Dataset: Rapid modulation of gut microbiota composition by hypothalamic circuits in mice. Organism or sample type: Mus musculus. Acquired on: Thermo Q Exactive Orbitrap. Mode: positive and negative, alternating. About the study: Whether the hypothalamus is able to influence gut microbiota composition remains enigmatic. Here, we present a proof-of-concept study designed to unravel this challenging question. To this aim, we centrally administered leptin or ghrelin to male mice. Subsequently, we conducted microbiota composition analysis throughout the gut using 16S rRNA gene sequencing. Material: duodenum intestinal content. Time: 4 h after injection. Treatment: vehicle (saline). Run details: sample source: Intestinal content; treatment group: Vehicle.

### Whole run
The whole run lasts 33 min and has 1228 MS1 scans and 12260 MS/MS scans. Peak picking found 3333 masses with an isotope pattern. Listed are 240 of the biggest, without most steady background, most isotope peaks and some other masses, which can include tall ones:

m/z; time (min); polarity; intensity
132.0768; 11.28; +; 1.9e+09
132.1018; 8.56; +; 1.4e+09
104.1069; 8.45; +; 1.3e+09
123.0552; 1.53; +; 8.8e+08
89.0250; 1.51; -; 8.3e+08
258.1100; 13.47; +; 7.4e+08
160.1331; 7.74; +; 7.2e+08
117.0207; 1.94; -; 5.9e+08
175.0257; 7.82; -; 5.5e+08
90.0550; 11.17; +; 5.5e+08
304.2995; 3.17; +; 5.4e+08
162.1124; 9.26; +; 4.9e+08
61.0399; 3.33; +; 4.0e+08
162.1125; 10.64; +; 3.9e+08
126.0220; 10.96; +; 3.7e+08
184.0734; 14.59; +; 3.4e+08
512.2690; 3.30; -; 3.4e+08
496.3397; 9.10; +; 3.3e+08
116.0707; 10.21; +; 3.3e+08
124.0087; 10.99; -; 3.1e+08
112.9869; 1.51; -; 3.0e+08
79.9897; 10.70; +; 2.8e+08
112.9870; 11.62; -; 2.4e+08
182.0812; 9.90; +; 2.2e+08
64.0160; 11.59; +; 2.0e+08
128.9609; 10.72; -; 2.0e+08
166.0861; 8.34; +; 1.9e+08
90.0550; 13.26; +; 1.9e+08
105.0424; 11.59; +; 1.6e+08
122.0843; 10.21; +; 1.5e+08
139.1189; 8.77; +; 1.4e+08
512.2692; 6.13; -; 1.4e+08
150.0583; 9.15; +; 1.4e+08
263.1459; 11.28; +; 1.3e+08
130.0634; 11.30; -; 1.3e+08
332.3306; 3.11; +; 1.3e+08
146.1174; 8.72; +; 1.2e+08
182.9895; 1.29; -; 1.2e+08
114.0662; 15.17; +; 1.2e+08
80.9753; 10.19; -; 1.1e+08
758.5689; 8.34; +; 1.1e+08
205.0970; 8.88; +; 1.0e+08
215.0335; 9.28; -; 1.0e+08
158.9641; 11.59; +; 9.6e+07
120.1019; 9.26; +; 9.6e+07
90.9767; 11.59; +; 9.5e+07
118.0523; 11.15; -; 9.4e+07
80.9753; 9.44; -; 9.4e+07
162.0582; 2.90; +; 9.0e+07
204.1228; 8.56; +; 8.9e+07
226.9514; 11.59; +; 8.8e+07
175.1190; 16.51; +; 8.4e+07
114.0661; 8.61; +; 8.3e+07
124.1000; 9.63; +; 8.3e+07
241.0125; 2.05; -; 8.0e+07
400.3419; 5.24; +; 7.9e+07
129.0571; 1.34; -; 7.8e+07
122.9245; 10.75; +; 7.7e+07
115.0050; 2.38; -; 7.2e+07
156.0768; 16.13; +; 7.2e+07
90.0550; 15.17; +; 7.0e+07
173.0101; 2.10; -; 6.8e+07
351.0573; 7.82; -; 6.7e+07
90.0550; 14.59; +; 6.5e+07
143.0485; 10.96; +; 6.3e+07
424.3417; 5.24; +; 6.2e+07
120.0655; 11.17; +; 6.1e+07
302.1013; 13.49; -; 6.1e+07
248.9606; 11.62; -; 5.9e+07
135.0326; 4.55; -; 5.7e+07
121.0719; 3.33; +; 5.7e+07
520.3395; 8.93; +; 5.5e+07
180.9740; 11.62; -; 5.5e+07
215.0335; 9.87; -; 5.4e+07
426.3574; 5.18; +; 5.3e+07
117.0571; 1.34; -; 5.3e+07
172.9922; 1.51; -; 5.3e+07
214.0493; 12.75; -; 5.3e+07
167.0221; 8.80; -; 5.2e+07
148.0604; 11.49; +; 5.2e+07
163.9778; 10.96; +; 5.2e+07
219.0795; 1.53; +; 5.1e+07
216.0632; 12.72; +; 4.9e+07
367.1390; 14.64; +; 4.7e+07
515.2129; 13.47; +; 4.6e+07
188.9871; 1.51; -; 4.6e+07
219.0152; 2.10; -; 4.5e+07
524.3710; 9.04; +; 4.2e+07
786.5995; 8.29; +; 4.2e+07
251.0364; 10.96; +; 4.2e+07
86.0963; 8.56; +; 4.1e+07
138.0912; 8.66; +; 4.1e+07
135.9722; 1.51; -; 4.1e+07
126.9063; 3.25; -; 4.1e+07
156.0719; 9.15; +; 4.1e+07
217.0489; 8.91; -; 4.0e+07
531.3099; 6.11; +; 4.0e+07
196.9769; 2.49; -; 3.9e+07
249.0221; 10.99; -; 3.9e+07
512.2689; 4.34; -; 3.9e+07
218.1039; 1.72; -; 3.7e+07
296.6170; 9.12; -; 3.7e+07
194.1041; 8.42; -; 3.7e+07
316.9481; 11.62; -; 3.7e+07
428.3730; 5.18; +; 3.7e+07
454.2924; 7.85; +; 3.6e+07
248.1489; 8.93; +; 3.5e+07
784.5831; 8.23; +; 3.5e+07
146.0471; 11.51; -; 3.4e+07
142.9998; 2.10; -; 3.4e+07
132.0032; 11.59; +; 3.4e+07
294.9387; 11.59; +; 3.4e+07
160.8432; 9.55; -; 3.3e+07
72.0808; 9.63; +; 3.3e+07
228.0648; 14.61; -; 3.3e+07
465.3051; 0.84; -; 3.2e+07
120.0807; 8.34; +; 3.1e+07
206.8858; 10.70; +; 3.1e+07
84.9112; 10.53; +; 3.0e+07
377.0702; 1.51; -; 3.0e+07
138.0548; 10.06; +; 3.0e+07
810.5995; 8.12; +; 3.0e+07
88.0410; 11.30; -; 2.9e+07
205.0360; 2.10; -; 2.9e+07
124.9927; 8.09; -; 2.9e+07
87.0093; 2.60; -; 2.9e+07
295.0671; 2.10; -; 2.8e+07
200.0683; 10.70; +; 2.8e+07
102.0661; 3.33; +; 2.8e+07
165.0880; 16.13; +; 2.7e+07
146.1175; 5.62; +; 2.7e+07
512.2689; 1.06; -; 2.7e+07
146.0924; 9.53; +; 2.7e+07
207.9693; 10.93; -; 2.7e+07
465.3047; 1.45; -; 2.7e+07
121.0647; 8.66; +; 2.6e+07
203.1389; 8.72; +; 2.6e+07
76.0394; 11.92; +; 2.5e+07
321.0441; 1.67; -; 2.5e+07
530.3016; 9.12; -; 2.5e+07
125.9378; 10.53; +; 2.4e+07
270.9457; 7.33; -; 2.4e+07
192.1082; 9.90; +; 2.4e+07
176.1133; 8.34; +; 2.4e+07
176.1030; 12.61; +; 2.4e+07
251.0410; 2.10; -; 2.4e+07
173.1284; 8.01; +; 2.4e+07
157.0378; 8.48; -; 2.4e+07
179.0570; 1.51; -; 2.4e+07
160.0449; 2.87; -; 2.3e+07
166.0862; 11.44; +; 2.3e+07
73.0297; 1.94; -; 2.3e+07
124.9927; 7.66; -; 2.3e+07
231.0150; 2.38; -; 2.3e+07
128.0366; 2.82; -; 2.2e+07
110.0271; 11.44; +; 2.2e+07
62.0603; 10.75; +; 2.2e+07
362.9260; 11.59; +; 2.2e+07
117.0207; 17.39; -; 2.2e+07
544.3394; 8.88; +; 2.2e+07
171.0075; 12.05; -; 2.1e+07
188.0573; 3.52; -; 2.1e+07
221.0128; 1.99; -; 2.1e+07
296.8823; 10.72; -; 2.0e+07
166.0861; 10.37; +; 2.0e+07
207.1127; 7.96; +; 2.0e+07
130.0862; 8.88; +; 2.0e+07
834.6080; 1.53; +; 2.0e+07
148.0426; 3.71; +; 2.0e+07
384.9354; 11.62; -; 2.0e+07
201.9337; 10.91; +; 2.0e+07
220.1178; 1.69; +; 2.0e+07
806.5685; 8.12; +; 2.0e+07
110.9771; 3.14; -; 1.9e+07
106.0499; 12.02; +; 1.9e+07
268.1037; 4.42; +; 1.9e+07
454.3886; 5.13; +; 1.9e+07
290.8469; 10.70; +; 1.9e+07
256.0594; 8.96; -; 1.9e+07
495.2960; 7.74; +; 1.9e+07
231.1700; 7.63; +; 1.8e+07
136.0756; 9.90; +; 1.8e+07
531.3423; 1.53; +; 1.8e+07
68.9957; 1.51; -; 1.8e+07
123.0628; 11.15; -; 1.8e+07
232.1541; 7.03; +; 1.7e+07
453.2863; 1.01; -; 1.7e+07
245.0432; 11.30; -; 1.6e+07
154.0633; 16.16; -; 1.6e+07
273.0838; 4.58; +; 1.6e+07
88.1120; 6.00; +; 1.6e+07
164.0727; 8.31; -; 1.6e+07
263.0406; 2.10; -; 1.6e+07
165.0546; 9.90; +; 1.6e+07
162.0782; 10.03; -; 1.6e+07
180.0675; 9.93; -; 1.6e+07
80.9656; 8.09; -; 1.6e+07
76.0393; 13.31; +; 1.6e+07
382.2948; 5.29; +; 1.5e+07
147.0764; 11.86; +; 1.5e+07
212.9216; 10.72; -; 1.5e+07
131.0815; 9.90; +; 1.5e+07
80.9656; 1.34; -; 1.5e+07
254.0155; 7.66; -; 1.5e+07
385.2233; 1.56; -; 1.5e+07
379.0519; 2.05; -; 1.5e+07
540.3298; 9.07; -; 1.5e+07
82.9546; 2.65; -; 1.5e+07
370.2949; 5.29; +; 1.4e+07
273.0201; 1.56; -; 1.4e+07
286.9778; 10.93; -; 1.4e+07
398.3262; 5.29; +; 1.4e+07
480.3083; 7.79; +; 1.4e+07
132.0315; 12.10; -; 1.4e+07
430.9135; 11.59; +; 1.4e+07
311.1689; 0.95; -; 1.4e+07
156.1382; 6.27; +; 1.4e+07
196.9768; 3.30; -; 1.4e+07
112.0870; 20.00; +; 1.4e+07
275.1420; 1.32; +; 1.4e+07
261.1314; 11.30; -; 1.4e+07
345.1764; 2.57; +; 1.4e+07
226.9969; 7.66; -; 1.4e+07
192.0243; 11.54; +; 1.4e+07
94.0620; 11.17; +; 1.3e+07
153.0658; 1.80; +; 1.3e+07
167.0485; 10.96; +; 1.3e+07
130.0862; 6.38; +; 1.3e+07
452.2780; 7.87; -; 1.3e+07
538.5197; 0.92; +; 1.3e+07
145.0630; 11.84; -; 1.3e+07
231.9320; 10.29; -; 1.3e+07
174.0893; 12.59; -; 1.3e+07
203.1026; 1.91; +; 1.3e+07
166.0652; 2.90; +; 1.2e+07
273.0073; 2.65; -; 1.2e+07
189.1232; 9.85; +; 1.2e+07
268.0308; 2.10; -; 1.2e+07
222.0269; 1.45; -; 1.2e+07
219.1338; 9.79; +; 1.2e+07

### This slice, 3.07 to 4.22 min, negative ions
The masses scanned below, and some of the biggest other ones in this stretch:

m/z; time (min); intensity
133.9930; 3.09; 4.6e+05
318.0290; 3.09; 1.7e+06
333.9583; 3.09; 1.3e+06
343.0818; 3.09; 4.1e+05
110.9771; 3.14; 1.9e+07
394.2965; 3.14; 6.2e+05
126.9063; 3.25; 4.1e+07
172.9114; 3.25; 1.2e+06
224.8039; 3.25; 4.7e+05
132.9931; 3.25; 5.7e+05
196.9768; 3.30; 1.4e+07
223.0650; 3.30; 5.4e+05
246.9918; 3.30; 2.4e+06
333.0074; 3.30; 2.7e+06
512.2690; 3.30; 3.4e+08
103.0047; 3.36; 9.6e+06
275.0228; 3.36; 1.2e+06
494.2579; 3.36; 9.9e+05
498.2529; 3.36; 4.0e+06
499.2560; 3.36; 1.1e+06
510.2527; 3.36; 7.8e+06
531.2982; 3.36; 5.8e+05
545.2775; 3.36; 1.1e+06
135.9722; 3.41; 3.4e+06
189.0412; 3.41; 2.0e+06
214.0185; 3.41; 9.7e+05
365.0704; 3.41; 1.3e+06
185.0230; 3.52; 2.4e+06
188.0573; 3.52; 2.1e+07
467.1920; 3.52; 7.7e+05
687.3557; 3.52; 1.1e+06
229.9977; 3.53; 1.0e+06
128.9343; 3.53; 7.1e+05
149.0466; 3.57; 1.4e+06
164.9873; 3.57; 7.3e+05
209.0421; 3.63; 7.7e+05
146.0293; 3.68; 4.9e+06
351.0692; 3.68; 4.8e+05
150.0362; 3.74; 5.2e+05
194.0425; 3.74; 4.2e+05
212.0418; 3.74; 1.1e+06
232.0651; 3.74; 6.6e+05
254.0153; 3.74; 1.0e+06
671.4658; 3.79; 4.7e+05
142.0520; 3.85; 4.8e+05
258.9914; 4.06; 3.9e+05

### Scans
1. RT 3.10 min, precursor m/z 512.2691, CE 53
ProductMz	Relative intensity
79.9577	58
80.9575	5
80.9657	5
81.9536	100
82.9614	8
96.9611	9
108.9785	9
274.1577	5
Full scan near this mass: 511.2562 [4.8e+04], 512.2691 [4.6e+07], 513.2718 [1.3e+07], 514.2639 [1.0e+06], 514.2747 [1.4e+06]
Likely formula C26H43NO7S ([M-H]-, ion C26H42NO7S-). Some main peaks are unassigned, so the spectrum may be mixed.

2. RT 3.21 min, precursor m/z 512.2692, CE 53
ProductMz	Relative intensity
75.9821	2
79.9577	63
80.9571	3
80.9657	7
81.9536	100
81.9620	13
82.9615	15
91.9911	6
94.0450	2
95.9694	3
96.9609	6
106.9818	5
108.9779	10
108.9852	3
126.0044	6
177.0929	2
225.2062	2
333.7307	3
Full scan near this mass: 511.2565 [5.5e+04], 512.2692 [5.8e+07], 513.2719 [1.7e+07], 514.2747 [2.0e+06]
Likely formula C26H43NO7S ([M-H]-, ion C26H42NO7S-). Some main peaks are unassigned, so the spectrum may be mixed.

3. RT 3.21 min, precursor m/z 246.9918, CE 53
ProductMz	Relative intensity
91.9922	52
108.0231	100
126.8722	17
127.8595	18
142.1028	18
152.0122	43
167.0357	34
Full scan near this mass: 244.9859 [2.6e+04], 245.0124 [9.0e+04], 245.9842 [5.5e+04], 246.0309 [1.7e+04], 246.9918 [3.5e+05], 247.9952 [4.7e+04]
Likely formula C8H8O7S ([M-H]-, ion C8H7O7S-).

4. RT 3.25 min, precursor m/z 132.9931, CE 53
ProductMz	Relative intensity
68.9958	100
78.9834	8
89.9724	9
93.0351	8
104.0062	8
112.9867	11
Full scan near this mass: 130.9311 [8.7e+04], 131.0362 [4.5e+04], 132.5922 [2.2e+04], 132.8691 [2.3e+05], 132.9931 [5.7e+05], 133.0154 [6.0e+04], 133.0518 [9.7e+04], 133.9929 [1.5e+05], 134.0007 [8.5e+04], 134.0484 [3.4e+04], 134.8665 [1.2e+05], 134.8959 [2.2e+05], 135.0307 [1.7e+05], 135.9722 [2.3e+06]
Mass differences fit HF to 112.9867.

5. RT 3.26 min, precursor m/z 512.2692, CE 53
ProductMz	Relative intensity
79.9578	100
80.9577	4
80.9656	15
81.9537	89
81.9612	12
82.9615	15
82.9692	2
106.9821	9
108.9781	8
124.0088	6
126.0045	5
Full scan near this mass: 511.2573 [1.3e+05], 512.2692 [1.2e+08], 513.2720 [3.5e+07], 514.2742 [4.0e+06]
Likely formula C26H43NO7S ([M-H]-, ion C26H42NO7S-). Some main peaks are unassigned, so the spectrum may be mixed.

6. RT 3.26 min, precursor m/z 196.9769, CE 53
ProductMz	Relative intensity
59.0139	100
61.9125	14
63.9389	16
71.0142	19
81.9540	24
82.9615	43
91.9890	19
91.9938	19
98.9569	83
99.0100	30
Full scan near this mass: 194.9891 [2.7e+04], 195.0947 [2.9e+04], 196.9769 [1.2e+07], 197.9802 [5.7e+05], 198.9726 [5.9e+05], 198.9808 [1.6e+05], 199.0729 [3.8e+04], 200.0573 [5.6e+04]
Fragments with one fitting formula: 71.0142 C3H3O2-, 59.0139 C2H3O2-.

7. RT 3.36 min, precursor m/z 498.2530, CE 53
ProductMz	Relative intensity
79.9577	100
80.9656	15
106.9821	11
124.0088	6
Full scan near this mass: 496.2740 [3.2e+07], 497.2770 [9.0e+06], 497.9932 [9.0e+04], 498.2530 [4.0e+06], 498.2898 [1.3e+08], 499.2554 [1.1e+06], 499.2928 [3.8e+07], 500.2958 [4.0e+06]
Likely formula C25H41NO7S ([M-H]-, ion C25H40NO7S-). The spectrum may be mixed.
Structure candidates for C25H41NO7S [M-H]-, most likely first: CC(CC(=O)NCCS(=O)(=O)O)C1CCC2C3C(=O)CC4CC(O)CCC4(C)C3CC(O)C12C (in silico) (0.12); something else (0.88)
Annotated peaks: 80.9656 HO3S-

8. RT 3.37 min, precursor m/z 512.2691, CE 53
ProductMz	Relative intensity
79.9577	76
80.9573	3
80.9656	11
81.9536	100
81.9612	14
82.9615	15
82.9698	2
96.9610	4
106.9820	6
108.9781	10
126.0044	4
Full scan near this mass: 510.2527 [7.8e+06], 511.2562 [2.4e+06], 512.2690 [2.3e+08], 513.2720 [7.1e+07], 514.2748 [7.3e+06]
Likely formula C26H43NO7S ([M-H]-, ion C26H42NO7S-). Some main peaks are unassigned, so the spectrum may be mixed.

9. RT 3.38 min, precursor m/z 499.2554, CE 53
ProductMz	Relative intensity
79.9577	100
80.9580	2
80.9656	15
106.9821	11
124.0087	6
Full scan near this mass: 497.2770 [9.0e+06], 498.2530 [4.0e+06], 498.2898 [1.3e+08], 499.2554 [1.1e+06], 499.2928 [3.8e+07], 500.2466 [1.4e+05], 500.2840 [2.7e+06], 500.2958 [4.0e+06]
Best ion formula, uncertain: C25H40NO7S-. What was isolated is the M+1 isotope of that ion. The spectrum may be mixed.

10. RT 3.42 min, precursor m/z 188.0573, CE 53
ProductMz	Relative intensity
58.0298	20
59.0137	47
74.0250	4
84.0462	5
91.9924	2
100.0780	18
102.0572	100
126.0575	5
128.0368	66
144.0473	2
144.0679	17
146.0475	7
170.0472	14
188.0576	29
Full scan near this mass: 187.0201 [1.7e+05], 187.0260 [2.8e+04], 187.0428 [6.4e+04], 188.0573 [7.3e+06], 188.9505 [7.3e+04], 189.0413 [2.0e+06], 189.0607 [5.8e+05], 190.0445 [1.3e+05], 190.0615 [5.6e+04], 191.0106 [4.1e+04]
Mass differences fit CO2 to 144.0679, C2H4O2 to 128.0368, C3H2O3 to 102.0572, C5H7NO3 to 59.0137. Fragments with one fitting formula: 146.0475 C6H4N5-, 59.0137 C2H3O2-, 58.0298 C2H4NO-.

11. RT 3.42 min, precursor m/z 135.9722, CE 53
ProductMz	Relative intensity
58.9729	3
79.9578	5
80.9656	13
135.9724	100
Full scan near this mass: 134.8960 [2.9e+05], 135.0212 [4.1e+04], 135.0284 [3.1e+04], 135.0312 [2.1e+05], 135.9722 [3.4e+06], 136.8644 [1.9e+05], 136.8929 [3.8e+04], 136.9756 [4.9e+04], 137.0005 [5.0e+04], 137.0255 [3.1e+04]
Likely inorganic or metal-containing ion. A better scan would help confirm this.

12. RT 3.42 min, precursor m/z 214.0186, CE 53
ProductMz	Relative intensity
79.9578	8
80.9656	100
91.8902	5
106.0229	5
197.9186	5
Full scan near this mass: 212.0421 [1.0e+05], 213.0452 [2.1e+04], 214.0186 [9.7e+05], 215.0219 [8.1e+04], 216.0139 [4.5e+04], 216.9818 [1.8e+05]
Likely formula C8H9NO4S ([M-H]-, ion C8H8NO4S-).
Annotated peaks: 80.9656 HO3S-

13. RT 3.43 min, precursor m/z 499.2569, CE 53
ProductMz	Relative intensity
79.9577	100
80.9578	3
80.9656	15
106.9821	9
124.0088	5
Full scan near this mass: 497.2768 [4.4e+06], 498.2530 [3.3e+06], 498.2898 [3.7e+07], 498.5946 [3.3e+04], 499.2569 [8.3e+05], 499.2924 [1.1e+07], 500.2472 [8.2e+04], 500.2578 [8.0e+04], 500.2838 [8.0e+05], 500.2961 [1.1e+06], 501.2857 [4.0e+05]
Best ion formula, uncertain: C25H40NO7S-. What was isolated is the M+1 isotope of that ion. The spectrum may be mixed.

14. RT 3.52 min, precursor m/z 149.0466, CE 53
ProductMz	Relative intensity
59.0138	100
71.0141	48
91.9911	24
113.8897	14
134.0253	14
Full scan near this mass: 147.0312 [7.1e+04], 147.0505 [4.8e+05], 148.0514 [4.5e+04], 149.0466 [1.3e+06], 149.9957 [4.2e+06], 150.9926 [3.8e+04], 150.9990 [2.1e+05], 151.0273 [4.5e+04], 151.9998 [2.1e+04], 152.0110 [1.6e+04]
Best ion formula, uncertain: C5H9O5-.
Annotated peaks: 59.0138 C2H3O2- loss of C3H6O3; 71.0141 C3H3O2- loss of C2H6O3

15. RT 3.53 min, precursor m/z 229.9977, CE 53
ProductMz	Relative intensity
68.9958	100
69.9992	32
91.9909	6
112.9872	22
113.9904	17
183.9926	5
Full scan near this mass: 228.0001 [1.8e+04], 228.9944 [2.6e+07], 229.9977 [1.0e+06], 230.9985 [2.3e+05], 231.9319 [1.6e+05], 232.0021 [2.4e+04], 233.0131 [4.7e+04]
Best ion formula, uncertain: C4H3F6O4-. What was isolated is the M+1 isotope of that ion.

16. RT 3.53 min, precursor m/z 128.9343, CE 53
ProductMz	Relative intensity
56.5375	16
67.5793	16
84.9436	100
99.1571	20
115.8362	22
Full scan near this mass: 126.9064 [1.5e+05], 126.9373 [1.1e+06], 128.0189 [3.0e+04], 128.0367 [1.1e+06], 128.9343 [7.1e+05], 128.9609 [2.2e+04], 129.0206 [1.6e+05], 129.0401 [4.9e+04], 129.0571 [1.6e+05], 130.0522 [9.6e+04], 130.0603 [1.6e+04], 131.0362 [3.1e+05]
Likely inorganic or metal-containing ion. A better scan would help confirm this.

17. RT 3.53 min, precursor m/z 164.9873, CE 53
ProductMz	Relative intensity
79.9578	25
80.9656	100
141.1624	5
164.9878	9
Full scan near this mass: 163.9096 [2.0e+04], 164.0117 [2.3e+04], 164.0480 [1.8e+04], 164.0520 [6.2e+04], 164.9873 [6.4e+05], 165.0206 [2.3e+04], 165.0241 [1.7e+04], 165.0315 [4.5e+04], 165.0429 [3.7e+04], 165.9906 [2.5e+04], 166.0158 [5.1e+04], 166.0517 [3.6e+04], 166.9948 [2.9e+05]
Likely inorganic or metal-containing ion. A better scan would help confirm this.

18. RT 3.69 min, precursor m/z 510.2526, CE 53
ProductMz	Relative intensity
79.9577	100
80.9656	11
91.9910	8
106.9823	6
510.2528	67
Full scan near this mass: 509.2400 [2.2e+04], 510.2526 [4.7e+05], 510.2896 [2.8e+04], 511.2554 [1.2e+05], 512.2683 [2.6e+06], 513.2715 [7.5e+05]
Best ion formula, uncertain: C26H40NO7S-. Class: Steroids and steroid derivatives.
Annotated peaks: 80.9656 HO3S-; 510.2528 precursor

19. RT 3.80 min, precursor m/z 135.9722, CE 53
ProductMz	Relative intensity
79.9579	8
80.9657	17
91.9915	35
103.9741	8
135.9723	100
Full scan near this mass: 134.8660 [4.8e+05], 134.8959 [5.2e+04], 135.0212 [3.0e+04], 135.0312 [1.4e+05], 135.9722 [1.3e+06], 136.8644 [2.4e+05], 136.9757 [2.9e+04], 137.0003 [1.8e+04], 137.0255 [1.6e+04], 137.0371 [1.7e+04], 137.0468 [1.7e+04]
Likely inorganic or metal-containing ion. A better scan would help confirm this.

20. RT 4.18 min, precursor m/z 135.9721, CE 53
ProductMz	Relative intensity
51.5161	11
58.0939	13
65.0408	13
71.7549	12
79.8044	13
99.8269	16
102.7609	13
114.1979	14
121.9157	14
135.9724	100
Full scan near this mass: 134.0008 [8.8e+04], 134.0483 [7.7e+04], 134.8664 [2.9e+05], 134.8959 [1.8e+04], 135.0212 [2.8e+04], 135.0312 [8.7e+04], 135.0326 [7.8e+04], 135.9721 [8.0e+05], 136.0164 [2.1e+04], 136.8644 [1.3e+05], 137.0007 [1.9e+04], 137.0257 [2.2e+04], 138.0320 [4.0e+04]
Likely inorganic or metal-containing ion. A better scan would help confirm this.

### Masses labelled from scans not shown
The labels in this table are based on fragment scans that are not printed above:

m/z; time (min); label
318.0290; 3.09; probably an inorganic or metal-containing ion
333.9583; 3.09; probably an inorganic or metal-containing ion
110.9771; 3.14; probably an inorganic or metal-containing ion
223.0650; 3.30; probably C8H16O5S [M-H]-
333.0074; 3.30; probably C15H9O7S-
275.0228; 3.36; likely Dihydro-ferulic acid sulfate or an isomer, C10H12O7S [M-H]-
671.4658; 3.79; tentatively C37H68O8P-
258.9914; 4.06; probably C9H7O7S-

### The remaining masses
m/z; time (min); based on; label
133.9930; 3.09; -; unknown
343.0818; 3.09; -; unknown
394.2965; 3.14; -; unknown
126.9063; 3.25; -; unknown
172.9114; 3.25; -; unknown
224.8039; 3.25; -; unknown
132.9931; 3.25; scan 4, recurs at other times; unknown (perhaps background, or a peak's tail)
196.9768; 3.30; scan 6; unknown
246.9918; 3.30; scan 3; probably C8H8O7S [M-H]-
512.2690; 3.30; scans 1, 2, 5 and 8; probably C26H43NO7S [M-H]- (the spectrum may be mixed)
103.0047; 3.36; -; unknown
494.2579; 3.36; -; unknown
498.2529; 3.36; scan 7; probably C25H41NO7S [M-H]- (the spectrum may be mixed)
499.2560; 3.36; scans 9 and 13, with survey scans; probably an isotope peak of 498.2529
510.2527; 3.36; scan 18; tentatively C26H40NO7S-
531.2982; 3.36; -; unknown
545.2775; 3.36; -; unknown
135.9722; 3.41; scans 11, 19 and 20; probably an inorganic or metal-containing ion
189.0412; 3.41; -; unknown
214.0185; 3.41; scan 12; probably C8H9NO4S [M-H]-
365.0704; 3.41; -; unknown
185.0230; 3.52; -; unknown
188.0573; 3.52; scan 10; unknown
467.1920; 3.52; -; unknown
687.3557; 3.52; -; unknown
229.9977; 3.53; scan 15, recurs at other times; perhaps an isotope peak of C4H3F6O4- (perhaps background, or a peak's tail)
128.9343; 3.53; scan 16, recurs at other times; probably an inorganic or metal-containing ion (perhaps background, or a peak's tail)
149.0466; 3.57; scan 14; tentatively C5H9O5-
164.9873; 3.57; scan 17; probably an inorganic or metal-containing ion
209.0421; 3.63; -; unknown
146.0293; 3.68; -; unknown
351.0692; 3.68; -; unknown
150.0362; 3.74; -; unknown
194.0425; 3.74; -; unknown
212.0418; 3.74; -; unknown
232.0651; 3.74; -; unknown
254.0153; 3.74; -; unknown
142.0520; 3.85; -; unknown